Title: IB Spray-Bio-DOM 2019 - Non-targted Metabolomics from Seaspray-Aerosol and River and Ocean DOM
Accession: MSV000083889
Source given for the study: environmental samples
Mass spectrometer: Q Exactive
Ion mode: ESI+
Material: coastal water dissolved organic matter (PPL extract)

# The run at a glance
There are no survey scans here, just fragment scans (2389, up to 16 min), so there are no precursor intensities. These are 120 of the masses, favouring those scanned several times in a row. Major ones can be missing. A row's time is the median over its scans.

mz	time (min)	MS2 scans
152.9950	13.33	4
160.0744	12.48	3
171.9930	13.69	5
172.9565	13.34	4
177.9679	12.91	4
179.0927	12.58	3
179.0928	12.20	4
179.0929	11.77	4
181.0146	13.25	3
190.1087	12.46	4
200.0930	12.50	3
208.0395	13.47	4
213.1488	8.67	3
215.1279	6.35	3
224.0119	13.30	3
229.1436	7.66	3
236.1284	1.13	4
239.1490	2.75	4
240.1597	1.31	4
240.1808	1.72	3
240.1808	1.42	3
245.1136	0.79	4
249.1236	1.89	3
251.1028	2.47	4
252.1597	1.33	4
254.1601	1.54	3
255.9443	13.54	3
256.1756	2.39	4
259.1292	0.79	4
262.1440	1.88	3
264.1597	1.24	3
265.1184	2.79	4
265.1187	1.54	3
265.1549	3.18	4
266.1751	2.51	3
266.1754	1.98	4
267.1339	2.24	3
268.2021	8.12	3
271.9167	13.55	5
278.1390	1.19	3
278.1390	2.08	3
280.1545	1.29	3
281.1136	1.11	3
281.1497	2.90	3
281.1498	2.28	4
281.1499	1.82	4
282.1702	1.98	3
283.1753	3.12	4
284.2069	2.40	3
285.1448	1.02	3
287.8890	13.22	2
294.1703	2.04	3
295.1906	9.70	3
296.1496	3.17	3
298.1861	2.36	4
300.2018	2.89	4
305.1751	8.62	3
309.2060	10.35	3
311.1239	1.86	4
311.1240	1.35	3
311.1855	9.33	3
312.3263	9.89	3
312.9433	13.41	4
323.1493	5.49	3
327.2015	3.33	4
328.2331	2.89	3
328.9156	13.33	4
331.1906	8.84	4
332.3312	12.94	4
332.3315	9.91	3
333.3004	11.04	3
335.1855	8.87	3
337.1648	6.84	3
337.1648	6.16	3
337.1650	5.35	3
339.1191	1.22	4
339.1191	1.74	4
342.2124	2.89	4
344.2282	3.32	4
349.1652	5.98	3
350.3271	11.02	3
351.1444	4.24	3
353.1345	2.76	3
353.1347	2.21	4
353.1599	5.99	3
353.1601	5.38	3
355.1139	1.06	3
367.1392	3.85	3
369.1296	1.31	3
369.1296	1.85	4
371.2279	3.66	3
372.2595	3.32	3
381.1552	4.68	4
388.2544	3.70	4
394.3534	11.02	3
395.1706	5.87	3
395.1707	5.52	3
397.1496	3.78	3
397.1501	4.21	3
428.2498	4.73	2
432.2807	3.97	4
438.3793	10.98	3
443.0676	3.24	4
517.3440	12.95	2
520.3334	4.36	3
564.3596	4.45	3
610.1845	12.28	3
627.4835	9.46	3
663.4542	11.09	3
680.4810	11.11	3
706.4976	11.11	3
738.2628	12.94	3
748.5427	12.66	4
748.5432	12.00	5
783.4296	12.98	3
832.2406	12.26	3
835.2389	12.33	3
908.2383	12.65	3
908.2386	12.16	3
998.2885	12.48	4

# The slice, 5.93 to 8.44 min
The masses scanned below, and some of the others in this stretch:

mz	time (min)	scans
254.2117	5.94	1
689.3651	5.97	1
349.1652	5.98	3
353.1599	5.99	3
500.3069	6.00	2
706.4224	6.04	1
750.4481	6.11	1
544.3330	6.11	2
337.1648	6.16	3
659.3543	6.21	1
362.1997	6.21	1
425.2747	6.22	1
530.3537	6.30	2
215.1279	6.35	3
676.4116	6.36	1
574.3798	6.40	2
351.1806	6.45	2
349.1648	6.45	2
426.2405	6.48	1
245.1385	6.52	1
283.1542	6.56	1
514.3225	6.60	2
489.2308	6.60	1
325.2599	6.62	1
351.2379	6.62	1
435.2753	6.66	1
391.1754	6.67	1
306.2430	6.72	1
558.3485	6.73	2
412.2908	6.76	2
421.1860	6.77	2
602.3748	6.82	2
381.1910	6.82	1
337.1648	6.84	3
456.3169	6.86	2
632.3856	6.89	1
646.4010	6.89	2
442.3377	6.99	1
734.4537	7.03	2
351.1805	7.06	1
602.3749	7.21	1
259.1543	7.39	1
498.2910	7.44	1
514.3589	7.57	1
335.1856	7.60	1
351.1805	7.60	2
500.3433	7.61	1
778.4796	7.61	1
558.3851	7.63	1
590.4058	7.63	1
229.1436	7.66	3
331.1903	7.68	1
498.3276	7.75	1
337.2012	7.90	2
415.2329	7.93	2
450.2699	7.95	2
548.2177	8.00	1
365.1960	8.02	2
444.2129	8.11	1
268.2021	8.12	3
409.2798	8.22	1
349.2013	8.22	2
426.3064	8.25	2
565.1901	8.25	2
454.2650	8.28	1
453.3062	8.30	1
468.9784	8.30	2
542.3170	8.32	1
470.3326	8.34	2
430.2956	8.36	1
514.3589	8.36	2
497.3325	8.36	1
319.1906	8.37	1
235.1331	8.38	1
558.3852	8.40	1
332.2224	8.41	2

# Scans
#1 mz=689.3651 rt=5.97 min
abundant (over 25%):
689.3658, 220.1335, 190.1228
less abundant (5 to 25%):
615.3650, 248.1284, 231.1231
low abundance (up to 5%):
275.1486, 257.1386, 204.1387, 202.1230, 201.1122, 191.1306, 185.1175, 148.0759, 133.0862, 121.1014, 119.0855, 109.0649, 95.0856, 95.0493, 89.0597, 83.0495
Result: Neutral losses: C2H2O3 to 615.3650. By mass alone: 133.0862 C6H13O3+, 119.0855 C9H11+, 109.0649 C7H9O+, 95.0856 C7H11+, 95.0493 C6H7O+, 89.0597 C4H9O2+, 83.0495 C5H7O+. Possible markers: 89.0597 (polyethylene glycol unit). Formula candidates: C36H53N2O11+ 0.27.

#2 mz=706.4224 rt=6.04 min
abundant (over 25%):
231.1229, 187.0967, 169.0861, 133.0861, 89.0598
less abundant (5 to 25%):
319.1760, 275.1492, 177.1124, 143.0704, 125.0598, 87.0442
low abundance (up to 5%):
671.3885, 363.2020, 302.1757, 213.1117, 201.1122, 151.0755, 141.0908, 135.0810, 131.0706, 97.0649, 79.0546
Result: Likely formula C31H60O16 ([M+NH4]+, ion C31H64NO16+).
Assigned peaks: 87.0442 C4H7O2+; 89.0598 C4H9O2+; 97.0649 C6H9O+; 125.0598 C7H9O2+; 133.0861 C6H13O3+; 141.0908 C8H13O2+; 143.0704 C7H11O3+; 169.0861 C9H13O3+; 177.1124 C8H17O4+; 187.0967 C9H15O4+; 201.1122 C10H17O4+; 213.1117 C11H17O4+; 231.1229 C11H19O5+; 275.1492 C13H23O6+; 302.1757 C18H24NO3+; 319.1760 C15H27O7+
Candidates for C31H60O16 [M+NH4]+, with the chance of each: 0.12 O=C(O)CCCCCC(=O)OCCOCCOCCOCCOCCOCCOCCOCCOCCOCCOCCOCCO (in silico); 0.04 O=C(CCCCCC(=O)OCCOCCOCCOCCOCCOCCO)OCCOCCOCCOCCOCCOCCO (in silico); 0.84 none of these

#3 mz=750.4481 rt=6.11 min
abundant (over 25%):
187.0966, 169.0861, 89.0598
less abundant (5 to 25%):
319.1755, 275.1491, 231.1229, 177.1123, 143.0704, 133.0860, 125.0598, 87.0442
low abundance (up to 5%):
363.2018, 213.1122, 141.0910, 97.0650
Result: Likely formula C33H64O17 ([M+NH4]+, ion C33H68NO17+).
Assigned peaks: 87.0442 C4H7O2+; 89.0598 C4H9O2+; 125.0598 C7H9O2+; 133.0860 C6H13O3+; 143.0704 C7H11O3+; 169.0861 C9H13O3+; 177.1123 C8H17O4+; 187.0966 C9H15O4+; 231.1229 C11H19O5+; 275.1491 C13H23O6+; 319.1755 C15H27O7+
Candidates for C33H64O17 [M+NH4]+, with the chance of each: 0.11 O=C(O)CCCCCC(=O)OCCOCCOCCOCCOCCOCCOCCOCCOCCOCCOCCOCCOCCO (in silico); 0.04 CC(OCCOCCOCCOCCOCCOCCOCCOCCOCCOCCOCCOCCOCCOCCO)=C(C)C(=O)O; 0.85 none of these

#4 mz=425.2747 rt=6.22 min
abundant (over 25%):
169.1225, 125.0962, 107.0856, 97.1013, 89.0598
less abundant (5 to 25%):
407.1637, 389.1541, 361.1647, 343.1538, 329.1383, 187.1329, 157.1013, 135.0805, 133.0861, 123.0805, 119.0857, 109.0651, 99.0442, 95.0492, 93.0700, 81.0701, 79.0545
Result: Likely formula C20H40O9 ([M+H]+, ion C20H41O9+). Likely class: Fatty Acyls. This scan alone may not settle the call.
Assigned peaks: 79.0545 C6H7+; 81.0701 C6H9+; 89.0598 C4H9O2+; 93.0700 C7H9+; 95.0492 C6H7O+; 97.1013 C7H13+; 99.0442 C5H7O2+; 107.0856 C8H11+; 109.0651 C7H9O+; 119.0857 C9H11+; 123.0805 C8H11O+; 125.0962 C8H13O+; 133.0861 C6H13O3+; 135.0805 C9H11O+; 157.1013 C12H13+; 169.1225 C10H17O2+; 187.1329 C10H19O3+

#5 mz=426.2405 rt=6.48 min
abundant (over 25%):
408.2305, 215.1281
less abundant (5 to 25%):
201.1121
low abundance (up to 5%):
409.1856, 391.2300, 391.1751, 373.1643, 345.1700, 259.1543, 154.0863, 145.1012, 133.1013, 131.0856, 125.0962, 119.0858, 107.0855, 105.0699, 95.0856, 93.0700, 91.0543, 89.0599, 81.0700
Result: Neutral losses: H2O to 408.2305. Formula candidates: C22H37NO5P+ 0.85. If right, neutral C22H36NO5P, [M+H]+.

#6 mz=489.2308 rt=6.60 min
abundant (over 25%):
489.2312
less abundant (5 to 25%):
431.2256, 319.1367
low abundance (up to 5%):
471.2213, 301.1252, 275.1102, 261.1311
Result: Likely formula C21H38O11 ([M+Na]+, ion C21H38NaO11+). Another ion of the same compound would help confirm this.
Assigned peaks: 261.1311 C10H22NaO6+; 275.1102 C10H20NaO7+; 319.1367 C12H24NaO8+; 431.2256 C19H36NaO9+ (C2H2O2 lost); 471.2213 C21H36NaO10+ (H2O lost); 489.2312 precursor

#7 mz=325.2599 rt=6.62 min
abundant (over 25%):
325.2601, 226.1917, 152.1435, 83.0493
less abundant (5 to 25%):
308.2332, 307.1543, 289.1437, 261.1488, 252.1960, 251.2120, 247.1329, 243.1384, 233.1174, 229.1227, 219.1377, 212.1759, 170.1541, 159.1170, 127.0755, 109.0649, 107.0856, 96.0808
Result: Ion formula probably C17H33N4O2+.
Assigned peaks: 83.0493 C5H7O+; 96.0808 C6H10N+; 107.0856 C8H11+; 109.0649 C7H9O+; 127.0755 C7H11O2+; 152.1435 C10H18N+; 159.1170 C12H15+; 170.1541 C10H20NO+; 212.1759 C11H22N3O+; 226.1917 C12H24N3O+ (C5H9NO lost); 251.2120 C15H27N2O+ (C2H6N2O lost); 252.1960 C15H26NO2+ (C2H7N3 lost); 308.2332 C17H30N3O2+ (NH3 lost); 325.2601 precursor

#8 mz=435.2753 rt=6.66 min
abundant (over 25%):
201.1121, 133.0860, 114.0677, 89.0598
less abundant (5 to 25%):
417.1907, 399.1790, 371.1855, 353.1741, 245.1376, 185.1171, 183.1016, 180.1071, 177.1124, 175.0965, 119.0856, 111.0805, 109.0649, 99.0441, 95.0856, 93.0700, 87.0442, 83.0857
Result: By mass alone: 133.0860 C6H13O3+, 119.0856 C9H11+, 111.0805 C7H11O+, 109.0649 C7H9O+, 99.0441 C5H7O2+, 95.0856 C7H11+, 93.0700 C7H9+, 89.0598 C4H9O2+, 87.0442 C4H7O2+, 83.0857 C6H11+. Possible markers: 133.0860 (polyethylene glycol unit), 89.0598 (polyethylene glycol unit). Formula candidates: C25H39O6+ 0.35.

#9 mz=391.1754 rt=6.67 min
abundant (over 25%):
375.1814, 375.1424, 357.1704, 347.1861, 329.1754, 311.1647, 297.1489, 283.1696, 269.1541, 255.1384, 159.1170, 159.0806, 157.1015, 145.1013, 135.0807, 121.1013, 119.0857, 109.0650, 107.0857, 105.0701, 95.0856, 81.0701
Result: Composition C21H27O7+; not identified further.
Assigned peaks: 81.0701 C6H9+; 95.0856 C7H11+; 105.0701 C8H9+; 107.0857 C8H11+; 109.0650 C7H9O+; 119.0857 C9H11+; 121.1013 C9H13+; 135.0807 C9H11O+; 145.1013 C11H13+; 157.1015 C12H13+; 159.0806 C11H11O+; 159.1170 C12H15+; 255.1384 C17H19O2+; 269.1541 C18H21O2+; 283.1696 C19H23O2+; 297.1489 C19H21O3+ (C2H6O4 lost); 311.1647 C20H23O3+ (CH4O4 lost); 329.1754 C20H25O4+ (CH2O3 lost); 347.1861 C20H27O5+ (CO2 lost)

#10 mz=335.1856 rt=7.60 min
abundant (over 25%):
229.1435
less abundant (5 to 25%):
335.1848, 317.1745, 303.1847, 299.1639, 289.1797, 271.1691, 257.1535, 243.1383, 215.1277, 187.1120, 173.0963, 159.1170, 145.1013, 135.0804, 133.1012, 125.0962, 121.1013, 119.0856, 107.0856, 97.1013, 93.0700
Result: Composition C19H27O5+; not identified further.
Assigned peaks: 93.0700 C7H9+; 97.1013 C7H13+; 107.0856 C8H11+; 119.0856 C9H11+; 121.1013 C9H13+; 125.0962 C8H13O+; 133.1012 C10H13+; 135.0804 C9H11O+; 145.1013 C11H13+; 159.1170 C12H15+; 173.0963 C12H13O+; 187.1120 C13H15O+; 215.1277 C11H19O4+; 229.1435 C12H21O4+; 243.1383 C16H19O2+ (C3H8O3 lost); 257.1535 C17H21O2+ (C2H6O3 lost); 271.1691 C18H23O2+ (CH2O2 + H2O lost); 289.1797 C18H25O3+ (CH2O2 lost); 299.1639 C19H23O3+ (2 H2O lost); 317.1745 C19H25O4+ (H2O lost); 335.1848 precursor

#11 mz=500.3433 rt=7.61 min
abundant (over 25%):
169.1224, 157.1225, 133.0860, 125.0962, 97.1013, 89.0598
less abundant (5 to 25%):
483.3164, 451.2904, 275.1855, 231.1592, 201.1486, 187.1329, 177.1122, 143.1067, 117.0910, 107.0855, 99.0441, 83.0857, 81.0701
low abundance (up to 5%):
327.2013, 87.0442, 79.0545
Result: Likely formula C23H46O10 ([M+NH4]+, ion C23H50NO10+).
Assigned peaks: 79.0545 C6H7+; 81.0701 C6H9+; 83.0857 C6H11+; 87.0442 C4H7O2+; 89.0598 C4H9O2+; 97.1013 C7H13+; 99.0441 C5H7O2+; 107.0855 C8H11+; 117.0910 C6H13O2+; 125.0962 C8H13O+; 133.0860 C6H13O3+; 143.1067 C8H15O2+; 157.1225 C9H17O2+; 169.1224 C10H17O2+; 177.1122 C8H17O4+; 187.1329 C10H19O3+; 201.1486 C11H21O3+; 231.1592 C12H23O4+; 275.1855 C14H27O5+; 327.2013 C14H31O8+; 451.2904 C22H43O9+; 483.3164 C23H47O10+ (NH3 lost)
Candidates for C23H46O10 [M+NH4]+, with the chance of each: 0.15 COC(=O)CCCCCCCOCCOCCOCCOCCOCCOCCOCCO (in silico); 0.85 none of these

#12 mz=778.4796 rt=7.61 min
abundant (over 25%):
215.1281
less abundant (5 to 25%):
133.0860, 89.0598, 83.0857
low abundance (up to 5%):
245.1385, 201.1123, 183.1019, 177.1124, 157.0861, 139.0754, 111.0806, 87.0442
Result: Likely formula C35H68O17 ([M+NH4]+, ion C35H72NO17+).
Assigned peaks: 83.0857 C6H11+; 89.0598 C4H9O2+; 111.0806 C7H11O+; 133.0860 C6H13O3+; 183.1019 C10H15O3+; 215.1281 C11H19O4+
Candidates for C35H68O17 [M+NH4]+, with the chance of each: 0.22 O=C(O)CCCCCCCC(=O)OCCOCCOCCOCCOCCOCCOCCOCCOCCOCCOCCOCCOCCO (in silico); 0.78 none of these

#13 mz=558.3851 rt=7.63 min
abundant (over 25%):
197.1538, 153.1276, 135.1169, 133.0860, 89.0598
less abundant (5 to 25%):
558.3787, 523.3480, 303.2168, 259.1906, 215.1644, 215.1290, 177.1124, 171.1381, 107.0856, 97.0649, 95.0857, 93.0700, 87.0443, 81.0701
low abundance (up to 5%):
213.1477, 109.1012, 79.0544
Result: Likely formula C26H52O11 ([M+NH4]+, ion C26H56NO11+).
Assigned peaks: 81.0701 C6H9+; 87.0443 C4H7O2+; 89.0598 C4H9O2+; 93.0700 C7H9+; 95.0857 C7H11+; 97.0649 C6H9O+; 107.0856 C8H11+; 109.1012 C8H13+; 133.0860 C6H13O3+; 135.1169 C10H15+; 153.1276 C10H17O+; 171.1381 C10H19O2+; 177.1124 C8H17O4+; 197.1538 C12H21O2+; 215.1644 C12H23O3+; 259.1906 C14H27O4+; 303.2168 C16H31O5+; 523.3480 C26H51O10+ (H2O + NH3 lost); 558.3787 precursor
Candidates for C26H52O11 [M+NH4]+, with the chance of each: 0.14 O=C(CCCCCCCCCO)OCCOCCOCCOCCOCCOCCOCCOCCO (in silico); 0.86 none of these

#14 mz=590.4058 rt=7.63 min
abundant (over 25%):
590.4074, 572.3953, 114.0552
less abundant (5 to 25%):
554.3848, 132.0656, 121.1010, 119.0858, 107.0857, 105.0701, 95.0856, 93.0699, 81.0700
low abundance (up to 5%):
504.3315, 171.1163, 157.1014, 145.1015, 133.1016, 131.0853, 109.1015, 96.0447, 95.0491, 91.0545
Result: Composition C34H56NO7+; not identified further.
Assigned peaks: 81.0700 C6H9+; 91.0545 C7H7+; 93.0699 C7H9+; 95.0491 C6H7O+; 95.0856 C7H11+; 105.0701 C8H9+; 107.0857 C8H11+; 114.0552 C5H8NO2+; 119.0858 C9H11+; 121.1010 C9H13+; 131.0853 C10H11+; 132.0656 C5H10NO3+; 133.1016 C10H13+; 145.1015 C11H13+; 157.1014 C12H13+; 171.1163 C13H15+; 504.3315 C29H46NO6+ (C5H10O lost); 554.3848 C34H52NO5+ (2 H2O lost); 572.3953 C34H54NO6+ (H2O lost); 590.4074 precursor

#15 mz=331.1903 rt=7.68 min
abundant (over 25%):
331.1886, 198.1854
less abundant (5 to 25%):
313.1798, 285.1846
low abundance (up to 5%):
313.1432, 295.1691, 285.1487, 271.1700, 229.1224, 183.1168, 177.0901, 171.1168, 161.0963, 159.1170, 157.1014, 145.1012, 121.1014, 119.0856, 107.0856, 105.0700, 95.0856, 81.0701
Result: Composition C20H27O4+; not identified further. Much of the strong signal is not assigned to this ion.

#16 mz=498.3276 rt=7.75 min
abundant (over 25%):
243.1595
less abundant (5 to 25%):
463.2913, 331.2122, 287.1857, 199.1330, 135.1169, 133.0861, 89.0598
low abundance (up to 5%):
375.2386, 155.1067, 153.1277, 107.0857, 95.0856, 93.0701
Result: Likely formula C23H44O10 ([M+NH4]+, ion C23H48NO10+).
Assigned peaks: 89.0598 C4H9O2+; 133.0861 C6H13O3+; 135.1169 C10H15+; 155.1067 C9H15O2+; 199.1330 C11H19O3+; 243.1595 C13H23O4+; 463.2913 C23H43O9+ (H2O + NH3 lost)
Candidates for C23H44O10 [M+NH4]+, with the chance of each: 0.16 O=C(O)CCCCCCCCCC(=O)OCCOCCOCCOCCOCCOCCO (in silico); 0.84 none of these

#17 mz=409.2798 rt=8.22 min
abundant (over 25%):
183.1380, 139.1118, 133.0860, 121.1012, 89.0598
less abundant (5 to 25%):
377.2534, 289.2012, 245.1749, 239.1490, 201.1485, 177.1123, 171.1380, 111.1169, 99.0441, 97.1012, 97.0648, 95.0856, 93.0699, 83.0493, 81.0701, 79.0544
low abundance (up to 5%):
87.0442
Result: Likely formula C20H40O8 ([M+H]+, ion C20H41O8+).
Assigned peaks: 79.0544 C6H7+; 81.0701 C6H9+; 83.0493 C5H7O+; 89.0598 C4H9O2+; 93.0699 C7H9+; 95.0856 C7H11+; 97.0648 C6H9O+; 97.1012 C7H13+; 99.0441 C5H7O2+; 111.1169 C8H15+; 121.1012 C9H13+; 133.0860 C6H13O3+; 139.1118 C9H15O+; 171.1380 C10H19O2+; 177.1123 C8H17O4+; 183.1380 C11H19O2+; 201.1485 C11H21O3+; 239.1490 C10H23O6+; 245.1749 C13H25O4+; 289.2012 C15H29O5+; 377.2534 C19H37O7+ (CH4O lost)

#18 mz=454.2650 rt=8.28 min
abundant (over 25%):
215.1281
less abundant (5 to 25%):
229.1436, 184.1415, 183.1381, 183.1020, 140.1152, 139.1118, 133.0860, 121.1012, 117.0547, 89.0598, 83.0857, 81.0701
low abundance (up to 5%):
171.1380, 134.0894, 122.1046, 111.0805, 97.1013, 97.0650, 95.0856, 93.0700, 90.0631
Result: Likely formula C20H36O10 ([M+NH4]+, ion C20H40NO10+).
Assigned peaks: 81.0701 C6H9+; 83.0857 C6H11+; 89.0598 C4H9O2+; 93.0700 C7H9+; 95.0856 C7H11+; 111.0805 C7H11O+; 117.0547 C5H9O3+; 121.1012 C9H13+; 133.0860 C6H13O3+; 139.1118 C9H15O+; 183.1020 C10H15O3+; 183.1381 C11H19O2+; 215.1281 C11H19O4+; 229.1436 C12H21O4+

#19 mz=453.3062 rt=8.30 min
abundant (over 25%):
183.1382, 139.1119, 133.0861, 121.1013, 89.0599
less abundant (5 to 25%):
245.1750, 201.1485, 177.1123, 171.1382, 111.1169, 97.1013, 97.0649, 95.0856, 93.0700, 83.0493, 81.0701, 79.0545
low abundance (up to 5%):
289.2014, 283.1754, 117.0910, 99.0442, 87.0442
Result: Likely formula C22H44O9 ([M+H]+, ion C22H45O9+).
Assigned peaks: 79.0545 C6H7+; 81.0701 C6H9+; 83.0493 C5H7O+; 87.0442 C4H7O2+; 89.0599 C4H9O2+; 93.0700 C7H9+; 95.0856 C7H11+; 97.0649 C6H9O+; 97.1013 C7H13+; 99.0442 C5H7O2+; 111.1169 C8H15+; 121.1013 C9H13+; 133.0861 C6H13O3+; 139.1119 C9H15O+; 171.1382 C10H19O2+; 177.1123 C8H17O4+; 183.1382 C11H19O2+; 201.1485 C11H21O3+; 245.1750 C13H25O4+

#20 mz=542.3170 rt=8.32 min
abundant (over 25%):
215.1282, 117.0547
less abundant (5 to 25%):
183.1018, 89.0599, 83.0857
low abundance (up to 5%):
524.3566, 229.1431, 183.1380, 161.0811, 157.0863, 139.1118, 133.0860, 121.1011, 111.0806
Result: Likely formula C24H44O12 ([M+NH4]+, ion C24H48NO12+).
Assigned peaks: 83.0857 C6H11+; 89.0599 C4H9O2+; 111.0806 C7H11O+; 117.0547 C5H9O3+; 133.0860 C6H13O3+; 139.1118 C9H15O+; 183.1018 C10H15O3+; 183.1380 C11H19O2+; 215.1282 C11H19O4+

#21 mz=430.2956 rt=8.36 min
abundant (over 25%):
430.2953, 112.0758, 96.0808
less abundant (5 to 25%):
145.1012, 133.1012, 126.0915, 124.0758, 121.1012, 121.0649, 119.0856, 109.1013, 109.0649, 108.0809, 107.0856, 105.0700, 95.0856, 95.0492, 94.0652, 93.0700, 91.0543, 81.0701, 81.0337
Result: Composition C26H40NO4+; not identified further.
Assigned peaks: 81.0337 C5H5O+; 81.0701 C6H9+; 91.0543 C7H7+; 93.0700 C7H9+; 94.0652 C6H8N+; 95.0492 C6H7O+; 95.0856 C7H11+; 96.0808 C6H10N+; 105.0700 C8H9+; 107.0856 C8H11+; 108.0809 C7H10N+; 109.0649 C7H9O+; 109.1013 C8H13+; 112.0758 C6H10NO+; 119.0856 C9H11+; 121.0649 C8H9O+; 121.1012 C9H13+; 124.0758 C7H10NO+; 126.0915 C7H12NO+; 133.1012 C10H13+; 145.1012 C11H13+; 430.2953 precursor

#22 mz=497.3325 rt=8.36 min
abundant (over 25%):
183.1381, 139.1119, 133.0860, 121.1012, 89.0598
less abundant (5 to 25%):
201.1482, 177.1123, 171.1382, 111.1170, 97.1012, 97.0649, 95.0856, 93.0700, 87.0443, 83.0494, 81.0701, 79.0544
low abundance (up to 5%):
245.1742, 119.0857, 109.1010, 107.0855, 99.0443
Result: Composition C24H49O10+; not identified further. Likely class: Fatty Acyls.
Assigned peaks: 79.0544 C6H7+; 81.0701 C6H9+; 83.0494 C5H7O+; 87.0443 C4H7O2+; 89.0598 C4H9O2+; 93.0700 C7H9+; 95.0856 C7H11+; 97.0649 C6H9O+; 97.1012 C7H13+; 107.0855 C8H11+; 111.1170 C8H15+; 121.1012 C9H13+; 133.0860 C6H13O3+; 139.1119 C9H15O+; 171.1382 C10H19O2+; 177.1123 C8H17O4+; 183.1381 C11H19O2+; 201.1482 C11H21O3+; 245.1742 C13H25O4+

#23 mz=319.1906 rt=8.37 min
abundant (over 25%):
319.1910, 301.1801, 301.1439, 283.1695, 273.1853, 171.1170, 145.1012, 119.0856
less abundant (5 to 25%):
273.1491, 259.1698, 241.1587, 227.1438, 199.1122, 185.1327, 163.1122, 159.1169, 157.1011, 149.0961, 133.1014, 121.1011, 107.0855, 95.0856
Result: Composition C19H27O4+; not identified further.
Assigned peaks: 95.0856 C7H11+; 107.0855 C8H11+; 119.0856 C9H11+; 121.1011 C9H13+; 133.1014 C10H13+; 145.1012 C11H13+; 149.0961 C10H13O+; 157.1011 C12H13+; 159.1169 C12H15+; 163.1122 C11H15O+; 171.1170 C13H15+; 185.1327 C14H17+; 199.1122 C14H15O+; 227.1438 C16H19O+ (C3H8O3 lost); 241.1587 C17H21O+ (C2H6O3 lost); 259.1698 C17H23O2+ (C2H4O2 lost); 273.1491 C17H21O3+ (C2H6O lost); 273.1853 C18H25O2+ (CH2O2 lost); 283.1695 C19H23O2+ (2 H2O lost); 301.1801 C19H25O3+ (H2O lost); 319.1910 precursor

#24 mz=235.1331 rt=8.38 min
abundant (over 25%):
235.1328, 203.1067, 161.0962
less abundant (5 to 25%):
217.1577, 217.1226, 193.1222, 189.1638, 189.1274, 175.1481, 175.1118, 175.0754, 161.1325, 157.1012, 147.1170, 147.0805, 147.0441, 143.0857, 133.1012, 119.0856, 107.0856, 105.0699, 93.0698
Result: Composition C14H19O3+; not identified further.
Assigned peaks: 93.0698 C7H9+; 105.0699 C8H9+; 107.0856 C8H11+; 119.0856 C9H11+; 133.1012 C10H13+; 143.0857 C11H11+ (C3H8O3 lost); 147.0441 C9H7O2+ (C5H12O lost); 147.0805 C10H11O+ (C4H8O2 lost); 147.1170 C11H15+ (C3H4O3 lost); 157.1012 C12H13+ (C2H6O3 lost); 161.0962 C11H13O+ (C3H6O2 lost); 161.1325 C12H17+ (C2H2O3 lost); 175.0754 C11H11O2+ (C3H8O lost); 175.1118 C12H15O+ (C2H4O2 lost); 189.1274 C13H17O+ (CH2O2 lost); 193.1222 C12H17O2+ (C2H2O lost); 203.1067 C13H15O2+ (CH4O lost); 217.1226 C14H17O2+ (H2O lost); 235.1328 precursor

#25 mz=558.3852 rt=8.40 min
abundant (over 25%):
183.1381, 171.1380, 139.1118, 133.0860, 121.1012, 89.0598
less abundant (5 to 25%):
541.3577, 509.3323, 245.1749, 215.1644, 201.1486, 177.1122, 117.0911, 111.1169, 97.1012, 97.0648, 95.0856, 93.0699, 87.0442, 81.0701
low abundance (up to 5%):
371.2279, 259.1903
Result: Likely formula C26H52O11 ([M+NH4]+, ion C26H56NO11+).
Assigned peaks: 81.0701 C6H9+; 87.0442 C4H7O2+; 89.0598 C4H9O2+; 93.0699 C7H9+; 95.0856 C7H11+; 97.0648 C6H9O+; 97.1012 C7H13+; 111.1169 C8H15+; 117.0911 C6H13O2+; 121.1012 C9H13+; 133.0860 C6H13O3+; 139.1118 C9H15O+; 171.1380 C10H19O2+; 177.1122 C8H17O4+; 183.1381 C11H19O2+; 201.1486 C11H21O3+; 215.1644 C12H23O3+; 245.1749 C13H25O4+; 259.1903 C14H27O4+; 509.3323 C25H49O10+; 541.3577 C26H53O11+ (NH3 lost)
Candidates for C26H52O11 [M+NH4]+, with the chance of each: 0.14 COC(=O)CCCCCCCCOCCOCCOCCOCCOCCOCCOCCOCCO (in silico); 0.86 none of these

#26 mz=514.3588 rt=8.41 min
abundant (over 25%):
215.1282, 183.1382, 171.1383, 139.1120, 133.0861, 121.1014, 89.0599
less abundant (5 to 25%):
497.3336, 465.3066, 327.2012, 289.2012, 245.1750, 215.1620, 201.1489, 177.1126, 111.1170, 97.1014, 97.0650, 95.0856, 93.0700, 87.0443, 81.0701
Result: Likely formula C24H48O10 ([M+NH4]+, ion C24H52NO10+). Likely class: Fatty Acyls.
Assigned peaks: 81.0701 C6H9+; 87.0443 C4H7O2+; 89.0599 C4H9O2+; 93.0700 C7H9+; 95.0856 C7H11+; 97.0650 C6H9O+; 97.1014 C7H13+; 111.1170 C8H15+; 121.1014 C9H13+; 133.0861 C6H13O3+; 139.1120 C9H15O+; 171.1383 C10H19O2+; 177.1126 C8H17O4+; 183.1382 C11H19O2+; 201.1489 C11H21O3+; 215.1282 C11H19O4+; 245.1750 C13H25O4+; 327.2012 C14H31O8+; 465.3066 C23H45O9+; 497.3336 C24H49O10+ (NH3 lost)
Candidates for C24H48O10 [M+NH4]+, with the chance of each: 0.10 COC(=O)CCCCCCCCOCCOCCOCCOCCOCCOCCOCCO (in silico); 0.90 none of these

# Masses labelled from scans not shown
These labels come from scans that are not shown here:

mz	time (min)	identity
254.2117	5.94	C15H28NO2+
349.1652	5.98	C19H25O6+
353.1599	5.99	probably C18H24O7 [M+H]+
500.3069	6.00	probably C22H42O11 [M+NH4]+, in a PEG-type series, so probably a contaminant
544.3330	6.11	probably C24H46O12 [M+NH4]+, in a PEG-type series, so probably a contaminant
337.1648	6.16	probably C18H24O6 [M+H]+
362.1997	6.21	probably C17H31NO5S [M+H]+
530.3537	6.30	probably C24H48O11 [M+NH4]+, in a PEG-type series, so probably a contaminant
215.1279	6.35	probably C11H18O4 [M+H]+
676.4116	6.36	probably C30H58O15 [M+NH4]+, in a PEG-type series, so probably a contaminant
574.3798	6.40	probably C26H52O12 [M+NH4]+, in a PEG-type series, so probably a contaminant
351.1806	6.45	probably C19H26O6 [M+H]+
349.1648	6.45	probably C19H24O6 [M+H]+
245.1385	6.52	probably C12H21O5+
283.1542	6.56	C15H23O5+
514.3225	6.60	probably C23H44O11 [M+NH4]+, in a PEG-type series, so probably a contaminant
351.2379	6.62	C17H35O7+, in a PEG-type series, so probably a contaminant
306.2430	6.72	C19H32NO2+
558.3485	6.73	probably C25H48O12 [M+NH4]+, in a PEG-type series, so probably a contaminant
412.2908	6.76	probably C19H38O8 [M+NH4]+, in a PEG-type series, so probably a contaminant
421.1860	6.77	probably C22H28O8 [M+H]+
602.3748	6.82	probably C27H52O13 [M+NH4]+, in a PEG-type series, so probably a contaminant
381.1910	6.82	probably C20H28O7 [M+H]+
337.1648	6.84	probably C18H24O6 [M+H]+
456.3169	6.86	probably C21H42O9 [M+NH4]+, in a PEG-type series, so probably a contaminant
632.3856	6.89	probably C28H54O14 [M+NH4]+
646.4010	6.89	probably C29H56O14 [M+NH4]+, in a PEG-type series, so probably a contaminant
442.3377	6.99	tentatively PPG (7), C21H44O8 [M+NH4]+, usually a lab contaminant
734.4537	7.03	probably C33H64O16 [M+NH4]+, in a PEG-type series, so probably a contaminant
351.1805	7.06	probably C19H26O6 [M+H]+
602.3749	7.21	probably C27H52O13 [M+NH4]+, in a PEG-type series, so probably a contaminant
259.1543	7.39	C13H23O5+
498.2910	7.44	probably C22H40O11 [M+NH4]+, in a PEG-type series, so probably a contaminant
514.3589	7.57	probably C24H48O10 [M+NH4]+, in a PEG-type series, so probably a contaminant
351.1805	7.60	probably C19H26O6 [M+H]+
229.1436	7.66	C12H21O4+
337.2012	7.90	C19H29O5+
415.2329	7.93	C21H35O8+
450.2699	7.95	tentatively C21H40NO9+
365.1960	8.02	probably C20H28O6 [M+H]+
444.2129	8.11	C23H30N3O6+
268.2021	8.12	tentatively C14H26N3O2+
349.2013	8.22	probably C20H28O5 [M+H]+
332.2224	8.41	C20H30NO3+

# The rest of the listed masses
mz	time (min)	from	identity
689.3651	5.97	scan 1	unknown
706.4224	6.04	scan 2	probably C31H60O16 [M+NH4]+, in a PEG-type series, so probably a contaminant
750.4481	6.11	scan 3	probably C33H64O17 [M+NH4]+, in a PEG-type series, so probably a contaminant
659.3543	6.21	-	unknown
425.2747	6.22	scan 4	probably C20H40O9 [M+H]+
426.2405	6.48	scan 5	unknown
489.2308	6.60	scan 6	probably C21H38O11 [M+Na]+
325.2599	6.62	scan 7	tentatively C17H33N4O2+
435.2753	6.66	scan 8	unknown
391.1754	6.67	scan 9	C21H27O7+
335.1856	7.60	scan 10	C19H27O5+
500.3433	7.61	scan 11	probably C23H46O10 [M+NH4]+, in a PEG-type series, so probably a contaminant
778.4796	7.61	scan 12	probably C35H68O17 [M+NH4]+, in a PEG-type series, so probably a contaminant
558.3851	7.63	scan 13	probably C26H52O11 [M+NH4]+, in a PEG-type series, so probably a contaminant
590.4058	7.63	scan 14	C34H56NO7+
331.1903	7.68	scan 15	probably C20H27O4+ (the spectrum may be mixed)
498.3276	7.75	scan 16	probably C23H44O10 [M+NH4]+
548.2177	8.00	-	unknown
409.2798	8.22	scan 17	probably C20H40O8 [M+H]+, in a PEG-type series, so probably a contaminant
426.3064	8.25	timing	probably [M+NH4]+ of the molecule that gives 409.2798 (C20H40O8), in a PEG-type series, so probably a contaminant
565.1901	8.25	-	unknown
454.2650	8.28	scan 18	probably C20H36O10 [M+NH4]+
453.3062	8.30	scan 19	probably C22H44O9 [M+H]+, in a PEG-type series, so probably a contaminant
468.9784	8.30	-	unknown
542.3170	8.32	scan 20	probably C24H44O12 [M+NH4]+
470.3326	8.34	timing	probably [M+NH4]+ of the molecule that gives 453.3062 (C22H44O9), in a PEG-type series, so probably a contaminant
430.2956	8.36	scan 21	C26H40NO4+
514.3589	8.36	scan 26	probably C24H48O10 [M+NH4]+, in a PEG-type series, so probably a contaminant
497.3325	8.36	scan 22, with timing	probably [M+H]+ of the molecule that gives 514.3589 (C24H48O10), in a PEG-type series, so probably a contaminant
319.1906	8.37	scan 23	C19H27O4+
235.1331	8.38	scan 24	C14H19O3+
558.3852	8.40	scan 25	probably C26H52O11 [M+NH4]+, in a PEG-type series, so probably a contaminant

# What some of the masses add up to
- At 8.22 min, 2 masses probably come from one molecule, C20H40O8, in a PEG-type series, so probably a contaminant: 409.2798 [M+H]+ and 426.3064 [M+NH4]+.
- At 8.30 min, 2 masses probably come from one molecule, C22H44O9, in a PEG-type series, so probably a contaminant: 453.3062 [M+H]+ and 470.3326 [M+NH4]+.
- At 8.36 min, 2 masses probably come from one molecule, C24H48O10, in a PEG-type series, so probably a contaminant: 514.3589 [M+NH4]+ and 497.3325 [M+H]+.